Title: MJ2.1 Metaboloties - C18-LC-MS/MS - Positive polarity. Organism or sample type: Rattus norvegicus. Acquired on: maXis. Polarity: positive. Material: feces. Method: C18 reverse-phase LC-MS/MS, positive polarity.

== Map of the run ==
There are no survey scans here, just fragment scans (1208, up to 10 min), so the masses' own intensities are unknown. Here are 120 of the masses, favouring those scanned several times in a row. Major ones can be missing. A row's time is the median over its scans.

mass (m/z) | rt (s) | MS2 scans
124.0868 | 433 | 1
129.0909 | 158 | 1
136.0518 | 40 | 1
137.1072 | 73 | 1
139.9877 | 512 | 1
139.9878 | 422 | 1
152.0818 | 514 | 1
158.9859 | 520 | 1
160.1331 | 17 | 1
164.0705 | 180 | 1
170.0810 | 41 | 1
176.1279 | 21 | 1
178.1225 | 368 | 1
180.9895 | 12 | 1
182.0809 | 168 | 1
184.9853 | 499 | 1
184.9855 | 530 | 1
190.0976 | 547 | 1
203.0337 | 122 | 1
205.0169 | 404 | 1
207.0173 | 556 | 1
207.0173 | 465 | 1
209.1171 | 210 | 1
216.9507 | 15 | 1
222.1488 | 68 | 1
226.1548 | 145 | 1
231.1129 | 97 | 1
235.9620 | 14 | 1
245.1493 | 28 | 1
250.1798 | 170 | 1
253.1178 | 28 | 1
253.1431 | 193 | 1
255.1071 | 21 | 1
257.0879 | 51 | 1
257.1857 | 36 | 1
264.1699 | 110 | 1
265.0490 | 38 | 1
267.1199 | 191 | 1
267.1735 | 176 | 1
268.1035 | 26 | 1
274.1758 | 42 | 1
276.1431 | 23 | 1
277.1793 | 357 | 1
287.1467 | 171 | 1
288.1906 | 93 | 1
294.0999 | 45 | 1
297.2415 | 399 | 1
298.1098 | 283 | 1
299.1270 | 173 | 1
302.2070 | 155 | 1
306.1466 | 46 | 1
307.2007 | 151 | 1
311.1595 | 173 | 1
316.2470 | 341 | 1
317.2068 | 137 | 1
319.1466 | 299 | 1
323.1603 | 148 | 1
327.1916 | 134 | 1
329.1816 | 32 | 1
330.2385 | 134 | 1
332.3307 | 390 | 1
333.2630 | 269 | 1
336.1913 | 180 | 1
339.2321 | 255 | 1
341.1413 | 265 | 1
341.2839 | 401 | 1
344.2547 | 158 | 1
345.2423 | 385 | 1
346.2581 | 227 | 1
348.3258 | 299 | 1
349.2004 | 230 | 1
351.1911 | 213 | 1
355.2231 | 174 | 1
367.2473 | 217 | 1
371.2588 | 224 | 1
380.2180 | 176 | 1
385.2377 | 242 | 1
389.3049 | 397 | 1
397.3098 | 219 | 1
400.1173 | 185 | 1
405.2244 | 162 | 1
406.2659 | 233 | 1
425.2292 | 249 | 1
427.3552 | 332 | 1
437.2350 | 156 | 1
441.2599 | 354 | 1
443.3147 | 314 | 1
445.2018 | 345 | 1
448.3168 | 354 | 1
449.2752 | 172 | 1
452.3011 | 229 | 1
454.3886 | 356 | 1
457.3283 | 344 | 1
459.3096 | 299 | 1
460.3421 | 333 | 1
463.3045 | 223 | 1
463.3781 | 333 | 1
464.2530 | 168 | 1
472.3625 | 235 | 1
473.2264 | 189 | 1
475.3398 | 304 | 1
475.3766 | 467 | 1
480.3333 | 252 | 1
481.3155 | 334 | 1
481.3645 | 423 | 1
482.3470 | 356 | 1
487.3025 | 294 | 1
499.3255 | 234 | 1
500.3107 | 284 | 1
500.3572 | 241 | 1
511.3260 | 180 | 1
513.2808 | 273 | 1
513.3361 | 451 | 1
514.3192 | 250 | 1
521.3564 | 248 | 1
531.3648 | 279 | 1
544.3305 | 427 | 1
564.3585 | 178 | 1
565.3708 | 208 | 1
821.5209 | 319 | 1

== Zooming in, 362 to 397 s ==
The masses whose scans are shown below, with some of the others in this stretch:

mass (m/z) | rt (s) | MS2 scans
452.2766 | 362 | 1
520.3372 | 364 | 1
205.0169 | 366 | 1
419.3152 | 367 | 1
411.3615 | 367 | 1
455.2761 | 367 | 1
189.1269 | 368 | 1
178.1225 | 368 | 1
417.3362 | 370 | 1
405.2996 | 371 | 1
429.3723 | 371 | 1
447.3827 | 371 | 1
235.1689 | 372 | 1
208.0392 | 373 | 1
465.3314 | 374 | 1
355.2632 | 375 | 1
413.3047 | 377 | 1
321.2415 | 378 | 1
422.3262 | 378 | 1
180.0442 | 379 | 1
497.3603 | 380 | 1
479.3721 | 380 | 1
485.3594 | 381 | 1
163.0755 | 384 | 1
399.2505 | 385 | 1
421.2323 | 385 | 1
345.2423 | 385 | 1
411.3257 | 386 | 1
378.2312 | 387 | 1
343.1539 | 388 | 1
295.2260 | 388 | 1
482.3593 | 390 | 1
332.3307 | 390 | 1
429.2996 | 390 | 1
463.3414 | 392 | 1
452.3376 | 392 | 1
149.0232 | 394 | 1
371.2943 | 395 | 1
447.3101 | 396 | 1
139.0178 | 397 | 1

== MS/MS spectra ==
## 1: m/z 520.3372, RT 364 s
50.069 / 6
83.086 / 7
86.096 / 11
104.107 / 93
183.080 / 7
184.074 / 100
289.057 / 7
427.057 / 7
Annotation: LPC 18:2, C26H50NO7P, [M+H]+; lysophosphatidylcholine by its class-specific fragments.
Fragment ions:
83.086 = C6H11+
86.096 = C5H12N+
104.107 = C5H14NO+
183.080 = C13H11O+
184.074 = C5H15NO4P+

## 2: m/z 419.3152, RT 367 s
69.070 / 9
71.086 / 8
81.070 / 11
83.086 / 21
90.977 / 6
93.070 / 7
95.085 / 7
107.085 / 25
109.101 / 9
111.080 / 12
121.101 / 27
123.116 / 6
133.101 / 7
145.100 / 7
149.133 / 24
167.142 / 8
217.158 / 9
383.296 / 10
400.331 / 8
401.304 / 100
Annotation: Ion formula C26H43O4+; adduct and structure open. Estimated probability 0.98.
Fragment ions:
69.070 = C5H9+
71.086 = C5H11+
81.070 = C6H9+
83.086 = C6H11+
93.070 = C7H9+
95.085 = C7H11+
107.085 = C8H11+
109.101 = C8H13+
111.080 = C7H11O+
121.101 = C9H13+
123.116 = C9H15+
133.101 = C10H13+
145.100 = C11H13+
149.133 = C11H17+
217.158 = C15H21O+
401.304 = C26H41O3+ (loss of H2O)

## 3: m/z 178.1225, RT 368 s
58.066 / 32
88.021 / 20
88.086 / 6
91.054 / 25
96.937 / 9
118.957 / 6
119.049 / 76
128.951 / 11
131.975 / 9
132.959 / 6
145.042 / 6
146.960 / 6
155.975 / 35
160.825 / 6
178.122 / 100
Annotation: Ion formula C11H16NO+; adduct and structure open. Estimated probability 1.00.
Chance of each structure for C11H16NO [M]+:
trimethyl(phenacyl)azanium, C[N+](C)(C)CC(=O)c1ccccc1 23%
(3-formylphenyl)methyl-trimethylazanium, C[N+](C)(C)Cc1cccc(C=O)c1 18%
(2-formylphenyl)methyl-trimethylazanium, C[N+](C)(C)Cc1ccccc1C=O 17%
(4-formylphenyl)methyl-trimethylazanium, C[N+](C)(C)Cc1ccc(C=O)cc1 4%
none of these 38%
Fragment ions:
58.066 = C3H8N+
91.054 = C7H7+ (loss of C4H9NO)
119.049 = C8H7O+ (loss of C3H9N)
178.122 = precursor

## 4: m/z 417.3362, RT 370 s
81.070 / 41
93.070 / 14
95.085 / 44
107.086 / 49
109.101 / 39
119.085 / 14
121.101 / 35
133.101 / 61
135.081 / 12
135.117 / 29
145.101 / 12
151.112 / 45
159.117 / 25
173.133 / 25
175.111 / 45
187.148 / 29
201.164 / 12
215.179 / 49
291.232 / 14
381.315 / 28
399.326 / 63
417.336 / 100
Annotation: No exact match. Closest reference: cholestan-6-oxo-3,5-diol (LMST01010126), CC(C)CCCC(C)C1CCC2C3CC(=O)C4(O)CC(O)CCC4(C)C3CCC12C ([M+H-H2O]+ 401.3414), shifted by +15.9949 (+O). Ion formula C27H45O3+. The scaffold is a hypothesis.
Fragment ions:
81.070 = C6H9+
93.070 = C7H9+
95.085 = C7H11+
107.086 = C8H11+
109.101 = C8H13+
119.085 = C9H11+
121.101 = C9H13+
133.101 = C10H13+
135.081 = C9H11O+
135.117 = C10H15+
145.101 = C11H13+
151.112 = C10H15O+
159.117 = C12H15+
173.133 = C13H17+
175.111 = C12H15O+
187.148 = C14H19+
381.315 = C27H41O+ (loss of 2 H2O)
399.326 = C27H43O2+ (loss of H2O)
417.336 = precursor

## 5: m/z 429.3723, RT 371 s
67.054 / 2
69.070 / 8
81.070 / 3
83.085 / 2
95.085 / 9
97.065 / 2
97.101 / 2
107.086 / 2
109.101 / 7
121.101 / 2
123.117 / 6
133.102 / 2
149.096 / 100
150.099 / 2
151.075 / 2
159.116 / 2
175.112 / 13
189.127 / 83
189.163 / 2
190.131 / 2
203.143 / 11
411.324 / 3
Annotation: Ion formula C29H49O2+; adduct and structure open. Estimated probability 1.00. Likely class: Prenol lipids.
Fragment ions:
69.070 = C5H9+
95.085 = C7H11+
109.101 = C8H13+
123.117 = C9H15+
149.096 = C10H13O+
175.112 = C12H15O+
189.127 = C13H17O+
203.143 = C14H19O+

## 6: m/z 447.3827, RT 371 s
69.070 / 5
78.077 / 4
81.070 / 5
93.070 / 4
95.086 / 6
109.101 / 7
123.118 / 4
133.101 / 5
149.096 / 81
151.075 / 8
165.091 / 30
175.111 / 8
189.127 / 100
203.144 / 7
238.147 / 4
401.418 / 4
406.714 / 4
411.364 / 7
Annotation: Likely formula C29H50O3 ([M+H]+, ion C29H51O3+). Estimated probability 0.93. Likely class: Prenol lipids.
Chance of each structure for C29H50O3 [M+H]+:
13-hydroxy-alpha-tocopherol, Cc1c(C)c2c(c(C)c1O)CCC(C)(CCCC(C)CCCC(C)CCCC(C)CO)O2 7%
Cc1c(C)c2c(c(C)c1O)CCC(C)(CCCC(C)CCCC(C)CCCC(C)(C)O)O2 5%
Tocopherylquinone, CC1=C(C)C(=O)C(CCC(C)(O)CCCC(C)CCCC(C)CCCC(C)C)=C(C)C1=O 3%
none of these 85%
Fragment ions:
69.070 = C5H9+
81.070 = C6H9+
95.086 = C7H11+
109.101 = C8H13+
133.101 = C10H13+
149.096 = C10H13O+
151.075 = C9H11O2+
165.091 = C10H13O2+
175.111 = C12H15O+
189.127 = C13H17O+
203.144 = C14H19O+

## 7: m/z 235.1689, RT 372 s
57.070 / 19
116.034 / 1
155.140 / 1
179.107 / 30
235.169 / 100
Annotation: Likely formula C15H22O2 ([M+H]+, ion C15H23O2+). Estimated probability 0.97.
Chance of each structure for C15H22O2 [M+H]+:
3,5-Ditert-butyl-4-hydroxybenzaldehyde, CC(C)(C)c1cc(C=O)cc(C(C)(C)C)c1O 34%
butan-2-yl 4-tert-butylbenzoate, CCC(C)OC(=O)c1ccc(C(C)(C)C)cc1 7%
3,5-Di-tert-butylsalicylaldehyde, CC(C)(C)c1cc(C=O)c(O)c(C(C)(C)C)c1 5%
2-methylpropyl 4-butylbenzoate, CCCCc1ccc(C(=O)OCC(C)C)cc1 5%
none of these 49%
Fragment ions:
57.070 = C4H9+
179.107 = C11H15O2+ (loss of C4H8)
235.169 = precursor

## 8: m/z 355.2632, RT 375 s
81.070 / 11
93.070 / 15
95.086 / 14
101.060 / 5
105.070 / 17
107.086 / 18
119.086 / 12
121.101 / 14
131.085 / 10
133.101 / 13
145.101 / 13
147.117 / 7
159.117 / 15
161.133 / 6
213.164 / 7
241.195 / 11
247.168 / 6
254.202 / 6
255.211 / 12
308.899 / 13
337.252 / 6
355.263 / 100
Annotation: Ion formula C24H35O2+; adduct and structure open. Estimated probability 1.00. Likely class: Steroids and steroid derivatives.
Fragment ions:
81.070 = C6H9+
93.070 = C7H9+
95.086 = C7H11+
101.060 = C5H9O2+
105.070 = C8H9+
107.086 = C8H11+
119.086 = C9H11+
121.101 = C9H13+
131.085 = C10H11+
133.101 = C10H13+
145.101 = C11H13+
147.117 = C11H15+
159.117 = C12H15+
161.133 = C12H17+
213.164 = C16H21+
241.195 = C18H25+
247.168 = C16H23O2+
254.202 = C19H26+•
255.211 = C19H27+
337.252 = C24H33O+ (loss of H2O)
355.263 = precursor

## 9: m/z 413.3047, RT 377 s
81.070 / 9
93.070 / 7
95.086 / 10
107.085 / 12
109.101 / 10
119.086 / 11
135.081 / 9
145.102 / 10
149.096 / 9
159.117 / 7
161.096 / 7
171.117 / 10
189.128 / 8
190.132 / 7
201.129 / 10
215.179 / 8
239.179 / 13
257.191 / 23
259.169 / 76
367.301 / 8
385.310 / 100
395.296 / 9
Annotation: Ion formula C27H41O3+; adduct and structure open. Estimated probability 0.99.
Fragment ions:
81.070 = C6H9+
93.070 = C7H9+
95.086 = C7H11+
107.085 = C8H11+
109.101 = C8H13+
119.086 = C9H11+
135.081 = C9H11O+
149.096 = C10H13O+
159.117 = C12H15+
161.096 = C11H13O+
171.117 = C13H15+
189.128 = C13H17O+
215.179 = C16H23+
239.179 = C18H23+
259.169 = C17H23O2+
385.310 = C26H41O2+ (loss of CO)
395.296 = C27H39O2+ (loss of H2O)

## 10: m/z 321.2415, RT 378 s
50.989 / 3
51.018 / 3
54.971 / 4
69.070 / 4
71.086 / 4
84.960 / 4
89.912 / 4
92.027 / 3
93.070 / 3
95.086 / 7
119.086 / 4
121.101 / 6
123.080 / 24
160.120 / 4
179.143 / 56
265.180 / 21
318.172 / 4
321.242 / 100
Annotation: Ion formula C20H33O3+; adduct and structure open. Estimated probability 1.00.
Fragment ions:
69.070 = C5H9+
71.086 = C5H11+
93.070 = C7H9+
95.086 = C7H11+
119.086 = C9H11+
121.101 = C9H13+
123.080 = C8H11O+
179.143 = C12H19O+
265.180 = C16H25O3+ (loss of C4H8)
321.242 = precursor

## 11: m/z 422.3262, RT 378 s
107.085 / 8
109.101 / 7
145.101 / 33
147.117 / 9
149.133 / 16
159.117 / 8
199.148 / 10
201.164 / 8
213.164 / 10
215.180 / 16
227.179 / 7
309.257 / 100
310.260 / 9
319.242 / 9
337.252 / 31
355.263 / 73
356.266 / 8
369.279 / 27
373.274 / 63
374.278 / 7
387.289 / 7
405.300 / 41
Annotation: Ion formula C25H44NO4+; adduct and structure open. Estimated probability 1.00. Likely class: Steroids and steroid derivatives.
Fragment ions:
107.085 = C8H11+
109.101 = C8H13+
145.101 = C11H13+
147.117 = C11H15+
149.133 = C11H17+
159.117 = C12H15+
199.148 = C15H19+
201.164 = C15H21+
213.164 = C16H21+
215.180 = C16H23+
227.179 = C17H23+
309.257 = C23H33+
319.242 = C24H31+
337.252 = C24H33O+
355.263 = C24H35O2+
369.279 = C25H37O2+ (loss of 2 H2O + NH3)
373.274 = C24H37O3+
387.289 = C25H39O3+ (loss of H2O + NH3)
405.300 = C25H41O4+ (loss of NH3)

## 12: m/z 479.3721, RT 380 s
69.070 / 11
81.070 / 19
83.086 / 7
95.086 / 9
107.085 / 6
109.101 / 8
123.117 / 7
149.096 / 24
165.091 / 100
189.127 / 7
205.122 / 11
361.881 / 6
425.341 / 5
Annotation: Likely formula C29H50O5 ([M+H]+, ion C29H51O5+). Estimated probability 0.96. Likely class: Prenol lipids.
Fragment ions:
69.070 = C5H9+
81.070 = C6H9+
83.086 = C6H11+
95.086 = C7H11+
107.085 = C8H11+
109.101 = C8H13+
123.117 = C9H15+
149.096 = C10H13O+
165.091 = C10H13O2+
189.127 = C13H17O+
205.122 = C13H17O2+
425.341 = C29H45O2+ (loss of 3 H2O)

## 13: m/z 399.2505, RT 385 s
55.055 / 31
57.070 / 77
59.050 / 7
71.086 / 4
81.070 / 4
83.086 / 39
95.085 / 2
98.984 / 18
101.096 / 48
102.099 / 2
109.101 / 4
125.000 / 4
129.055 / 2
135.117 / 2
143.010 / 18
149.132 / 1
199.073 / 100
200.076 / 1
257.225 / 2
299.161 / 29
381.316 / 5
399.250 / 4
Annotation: Tri(butoxyethyl)phosphate, CCCCOCCOP(=O)(OCCOCCCC)OCCOCCCC; C18H39O7P, [M+H]+. No standard was run. Estimated probability 0.97. Likely class: Organic phosphoric acids and derivatives.
Chance of each structure for C18H39O7P [M+H]+:
Tri(butoxyethyl)phosphate, CCCCOCCOP(=O)(OCCOCCCC)OCCOCCCC 97%
none of these 3%
Fragment ions:
55.055 = C4H7+
57.070 = C4H9+ (*CCCC)
59.050 = C3H7O+
71.086 = C5H11+
81.070 = C6H9+
83.086 = C6H11+
98.984 = H4O4P+
101.096 = C6H13O+ (*CCOCCCC)
109.101 = C8H13+
125.000 = C2H6O4P+
143.010 = C2H8O5P+
199.073 = C6H16O5P+
299.161 = C12H28O6P+ (*OP(=O)(OCCOCCCC)OCCOCCCC)
399.250 = precursor

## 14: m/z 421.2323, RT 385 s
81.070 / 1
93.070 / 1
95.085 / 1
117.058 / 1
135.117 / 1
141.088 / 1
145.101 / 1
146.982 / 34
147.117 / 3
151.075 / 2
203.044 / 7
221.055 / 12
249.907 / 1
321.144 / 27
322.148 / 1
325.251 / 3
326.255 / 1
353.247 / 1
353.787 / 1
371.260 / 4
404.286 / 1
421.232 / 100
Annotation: Comes out with scan 13, and together they fit one molecule, C18H39O7P, as [M+H]+ there and [M+Na]+ here. That would make the ion C18H39NaO7P+.
Chance of each structure for C18H39O7P [M+Na]+:
Tri(butoxyethyl)phosphate, CCCCOCCOP(=O)(OCCOCCCC)OCCOCCCC 17%
none of these 83%
Fragment ions:
146.982 = C2H5NaO4P+
147.117 = C11H15+
151.075 = C9H11O2+
203.044 = C6H13NaO4P+
221.055 = C6H15NaO5P+
321.144 = C12H27NaO6P+
325.251 = C16H38O4P+ (loss of C2HNaO3)
421.232 = precursor

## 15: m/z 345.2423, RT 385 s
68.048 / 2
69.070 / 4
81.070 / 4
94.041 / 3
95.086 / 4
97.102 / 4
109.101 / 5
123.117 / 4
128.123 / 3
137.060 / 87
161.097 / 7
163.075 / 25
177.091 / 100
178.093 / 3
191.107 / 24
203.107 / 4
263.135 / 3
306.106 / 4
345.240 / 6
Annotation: Ion formula C22H33O3+; adduct and structure open. Estimated probability 1.00.
Fragment ions:
81.070 = C6H9+
95.086 = C7H11+
109.101 = C8H13+
123.117 = C9H15+
137.060 = C8H9O2+
161.097 = C11H13O+
163.075 = C10H11O2+
177.091 = C11H13O2+
191.107 = C12H15O2+
203.107 = C13H15O2+
345.240 = precursor

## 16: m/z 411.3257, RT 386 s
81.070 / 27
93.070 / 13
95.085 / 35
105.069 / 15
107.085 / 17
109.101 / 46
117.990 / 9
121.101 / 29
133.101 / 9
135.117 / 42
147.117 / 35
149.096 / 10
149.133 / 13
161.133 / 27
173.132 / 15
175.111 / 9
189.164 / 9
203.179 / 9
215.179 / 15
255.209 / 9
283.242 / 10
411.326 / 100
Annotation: Ion formula C28H43O2+; adduct and structure open. Estimated probability 1.00. Likely class: Steroids and steroid derivatives.
Fragment ions:
81.070 = C6H9+
93.070 = C7H9+
95.085 = C7H11+
105.069 = C8H9+
107.085 = C8H11+
109.101 = C8H13+
121.101 = C9H13+
133.101 = C10H13+
135.117 = C10H15+
147.117 = C11H15+
149.096 = C10H13O+
149.133 = C11H17+
161.133 = C12H17+
173.132 = C13H17+
175.111 = C12H15O+
189.164 = C14H21+
203.179 = C15H23+
215.179 = C16H23+
283.242 = C21H31+
411.326 = precursor

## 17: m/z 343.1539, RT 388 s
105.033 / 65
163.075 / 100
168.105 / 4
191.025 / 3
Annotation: Tentatively Di(propylene glycol) dibenzoate, CC(COCC(C)OC(=O)c1ccccc1)OC(=O)c1ccccc1 (C20H22O5, [M+H]+). Estimated probability 0.58.
Chance of each structure for C20H22O5 [M+H]+:
Di(propylene glycol) dibenzoate, CC(COCC(C)OC(=O)c1ccccc1)OC(=O)c1ccccc1 58%
3-(3-benzoyloxypropoxy)propyl benzoate, O=C(OCCCOCCCOC(=O)c1ccccc1)c1ccccc1 17%
2-(2-benzoyloxypropoxy)propyl benzoate, CC(COC(=O)c1ccccc1)OCC(C)OC(=O)c1ccccc1 11%
3-(2-benzoyloxypropoxy)propyl benzoate, CC(COCCCOC(=O)c1ccccc1)OC(=O)c1ccccc1 7%
none of these 7%
Fragment ions:
105.033 = C7H5O+
163.075 = C10H11O2+

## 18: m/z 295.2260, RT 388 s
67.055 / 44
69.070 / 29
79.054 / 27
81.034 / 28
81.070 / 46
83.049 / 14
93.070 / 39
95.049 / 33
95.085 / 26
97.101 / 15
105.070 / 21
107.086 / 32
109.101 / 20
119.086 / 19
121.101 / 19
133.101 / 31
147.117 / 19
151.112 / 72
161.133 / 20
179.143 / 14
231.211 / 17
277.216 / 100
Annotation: Likely formula C18H30O3 ([M+H]+, ion C18H31O3+). Estimated probability 0.99. Likely class: Fatty Acyls.
Fragment ions:
67.055 = C5H7+
69.070 = C5H9+
79.054 = C6H7+
81.034 = C5H5O+
81.070 = C6H9+
83.049 = C5H7O+
93.070 = C7H9+
95.049 = C6H7O+
95.085 = C7H11+
97.101 = C7H13+
105.070 = C8H9+
107.086 = C8H11+
109.101 = C8H13+
119.086 = C9H11+
121.101 = C9H13+
133.101 = C10H13+
147.117 = C11H15+
151.112 = C10H15O+
161.133 = C12H17+
179.143 = C12H19O+
231.211 = C17H27+ (loss of CH2O2 + H2O)
277.216 = C18H29O2+ (loss of H2O)

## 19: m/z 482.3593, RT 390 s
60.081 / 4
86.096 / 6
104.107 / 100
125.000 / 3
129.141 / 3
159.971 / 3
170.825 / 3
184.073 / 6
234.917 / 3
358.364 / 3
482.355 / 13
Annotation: Likely the lipid LPC O-16:0 (C24H52NO6P, [M+H]+). Estimated probability 0.83.
Fragment ions:
86.096 = C5H12N+
104.107 = C5H14NO+
184.073 = C5H15NO4P+
482.355 = precursor

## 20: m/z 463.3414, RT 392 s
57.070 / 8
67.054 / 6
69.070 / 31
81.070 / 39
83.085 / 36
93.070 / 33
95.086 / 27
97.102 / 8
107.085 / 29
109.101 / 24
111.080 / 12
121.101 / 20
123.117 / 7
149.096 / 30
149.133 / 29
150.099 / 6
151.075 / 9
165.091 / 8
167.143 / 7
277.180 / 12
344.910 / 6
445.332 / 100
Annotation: Ion formula C28H47O5+; adduct and structure open. Estimated probability 1.00.
Fragment ions:
57.070 = C4H9+
67.054 = C5H7+
69.070 = C5H9+
81.070 = C6H9+
83.085 = C6H11+
93.070 = C7H9+
95.086 = C7H11+
97.102 = C7H13+
107.085 = C8H11+
109.101 = C8H13+
111.080 = C7H11O+
121.101 = C9H13+
123.117 = C9H15+
149.096 = C10H13O+
149.133 = C11H17+
151.075 = C9H11O2+
165.091 = C10H13O2+
167.143 = C11H19O+
277.180 = C17H25O3+
445.332 = C28H45O4+ (loss of H2O)

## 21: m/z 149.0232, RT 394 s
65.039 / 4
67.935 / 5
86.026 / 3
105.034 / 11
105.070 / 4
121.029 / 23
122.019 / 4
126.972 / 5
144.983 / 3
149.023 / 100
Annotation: Ion formula C8H5O3+; adduct and structure open. Estimated probability 0.99.
Fragment ions:
65.039 = C5H5+ (loss of C3O3)
105.034 = C7H5O+ (loss of CO2)
121.029 = C7H5O2+ (loss of CO)
149.023 = precursor

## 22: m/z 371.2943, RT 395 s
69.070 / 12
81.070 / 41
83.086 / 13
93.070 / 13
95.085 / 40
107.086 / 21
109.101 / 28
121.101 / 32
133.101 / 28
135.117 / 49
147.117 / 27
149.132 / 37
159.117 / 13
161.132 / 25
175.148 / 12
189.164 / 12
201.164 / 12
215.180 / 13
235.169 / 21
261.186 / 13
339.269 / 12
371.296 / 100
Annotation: Ion formula C25H39O2+; adduct and structure open. Estimated probability 1.00. Likely class: Steroids and steroid derivatives.
Fragment ions:
69.070 = C5H9+
81.070 = C6H9+
83.086 = C6H11+
93.070 = C7H9+
95.085 = C7H11+
107.086 = C8H11+
109.101 = C8H13+
121.101 = C9H13+
133.101 = C10H13+
135.117 = C10H15+
147.117 = C11H15+
149.132 = C11H17+
159.117 = C12H15+
161.132 = C12H17+
175.148 = C13H19+
189.164 = C14H21+
201.164 = C15H21+
215.180 = C16H23+
235.169 = C15H23O2+
261.186 = C17H25O2+
339.269 = C24H35O+ (loss of CH4O)
371.296 = precursor

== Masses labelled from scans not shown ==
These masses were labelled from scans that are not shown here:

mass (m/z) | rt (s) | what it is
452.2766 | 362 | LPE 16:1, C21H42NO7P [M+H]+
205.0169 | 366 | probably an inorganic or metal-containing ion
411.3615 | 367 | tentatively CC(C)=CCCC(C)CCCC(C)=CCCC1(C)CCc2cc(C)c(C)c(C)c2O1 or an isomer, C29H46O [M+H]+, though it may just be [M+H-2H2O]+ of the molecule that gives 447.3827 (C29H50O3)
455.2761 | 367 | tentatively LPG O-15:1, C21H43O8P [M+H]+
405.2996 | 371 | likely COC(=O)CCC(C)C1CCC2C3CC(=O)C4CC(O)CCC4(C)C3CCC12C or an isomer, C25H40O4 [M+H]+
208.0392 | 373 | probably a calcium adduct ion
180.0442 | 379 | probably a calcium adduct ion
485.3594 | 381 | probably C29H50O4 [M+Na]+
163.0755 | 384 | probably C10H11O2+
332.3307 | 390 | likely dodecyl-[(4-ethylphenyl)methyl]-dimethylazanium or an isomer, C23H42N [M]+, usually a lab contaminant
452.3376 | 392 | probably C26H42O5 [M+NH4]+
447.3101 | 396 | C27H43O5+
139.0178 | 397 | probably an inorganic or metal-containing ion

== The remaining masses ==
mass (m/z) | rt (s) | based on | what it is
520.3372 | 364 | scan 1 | LPC 18:2, C26H50NO7P [M+H]+
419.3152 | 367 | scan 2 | C26H43O4+
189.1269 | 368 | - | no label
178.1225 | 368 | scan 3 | C11H16NO+
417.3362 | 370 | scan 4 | C27H45O3+
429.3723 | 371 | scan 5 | C29H49O2+
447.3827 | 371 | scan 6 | probably C29H50O3 [M+H]+
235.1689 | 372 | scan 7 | probably C15H22O2 [M+H]+
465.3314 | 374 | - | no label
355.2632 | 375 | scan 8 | C24H35O2+
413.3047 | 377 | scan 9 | C27H41O3+
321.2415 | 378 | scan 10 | C20H33O3+
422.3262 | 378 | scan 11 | C25H44NO4+
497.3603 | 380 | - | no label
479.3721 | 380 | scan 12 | probably C29H50O5 [M+H]+
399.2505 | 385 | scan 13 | Tri(butoxyethyl)phosphate, C18H39O7P [M+H]+, usually a lab contaminant
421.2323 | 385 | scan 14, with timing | probably [M+Na]+ of the molecule that gives 399.2505 (Tri(butoxyethyl)phosphate), usually a lab contaminant
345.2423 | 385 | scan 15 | C22H33O3+
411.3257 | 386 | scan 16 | C28H43O2+
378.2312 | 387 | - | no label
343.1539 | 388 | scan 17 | tentatively Di(propylene glycol) dibenzoate, C20H22O5 [M+H]+, usually a lab contaminant
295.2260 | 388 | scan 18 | probably C18H30O3 [M+H]+
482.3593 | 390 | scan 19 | likely LPC O-16:0, C24H52NO6P [M+H]+
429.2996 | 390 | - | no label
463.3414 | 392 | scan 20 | C28H47O5+
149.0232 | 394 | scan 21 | C8H5O3+
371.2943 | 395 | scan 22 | C25H39O2+

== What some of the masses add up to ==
- At 385 s, 2 masses probably come from one molecule, Tri(butoxyethyl)phosphate (C18H39O7P), usually a lab contaminant: 399.2505 [M+H]+ and 421.2323 [M+Na]+.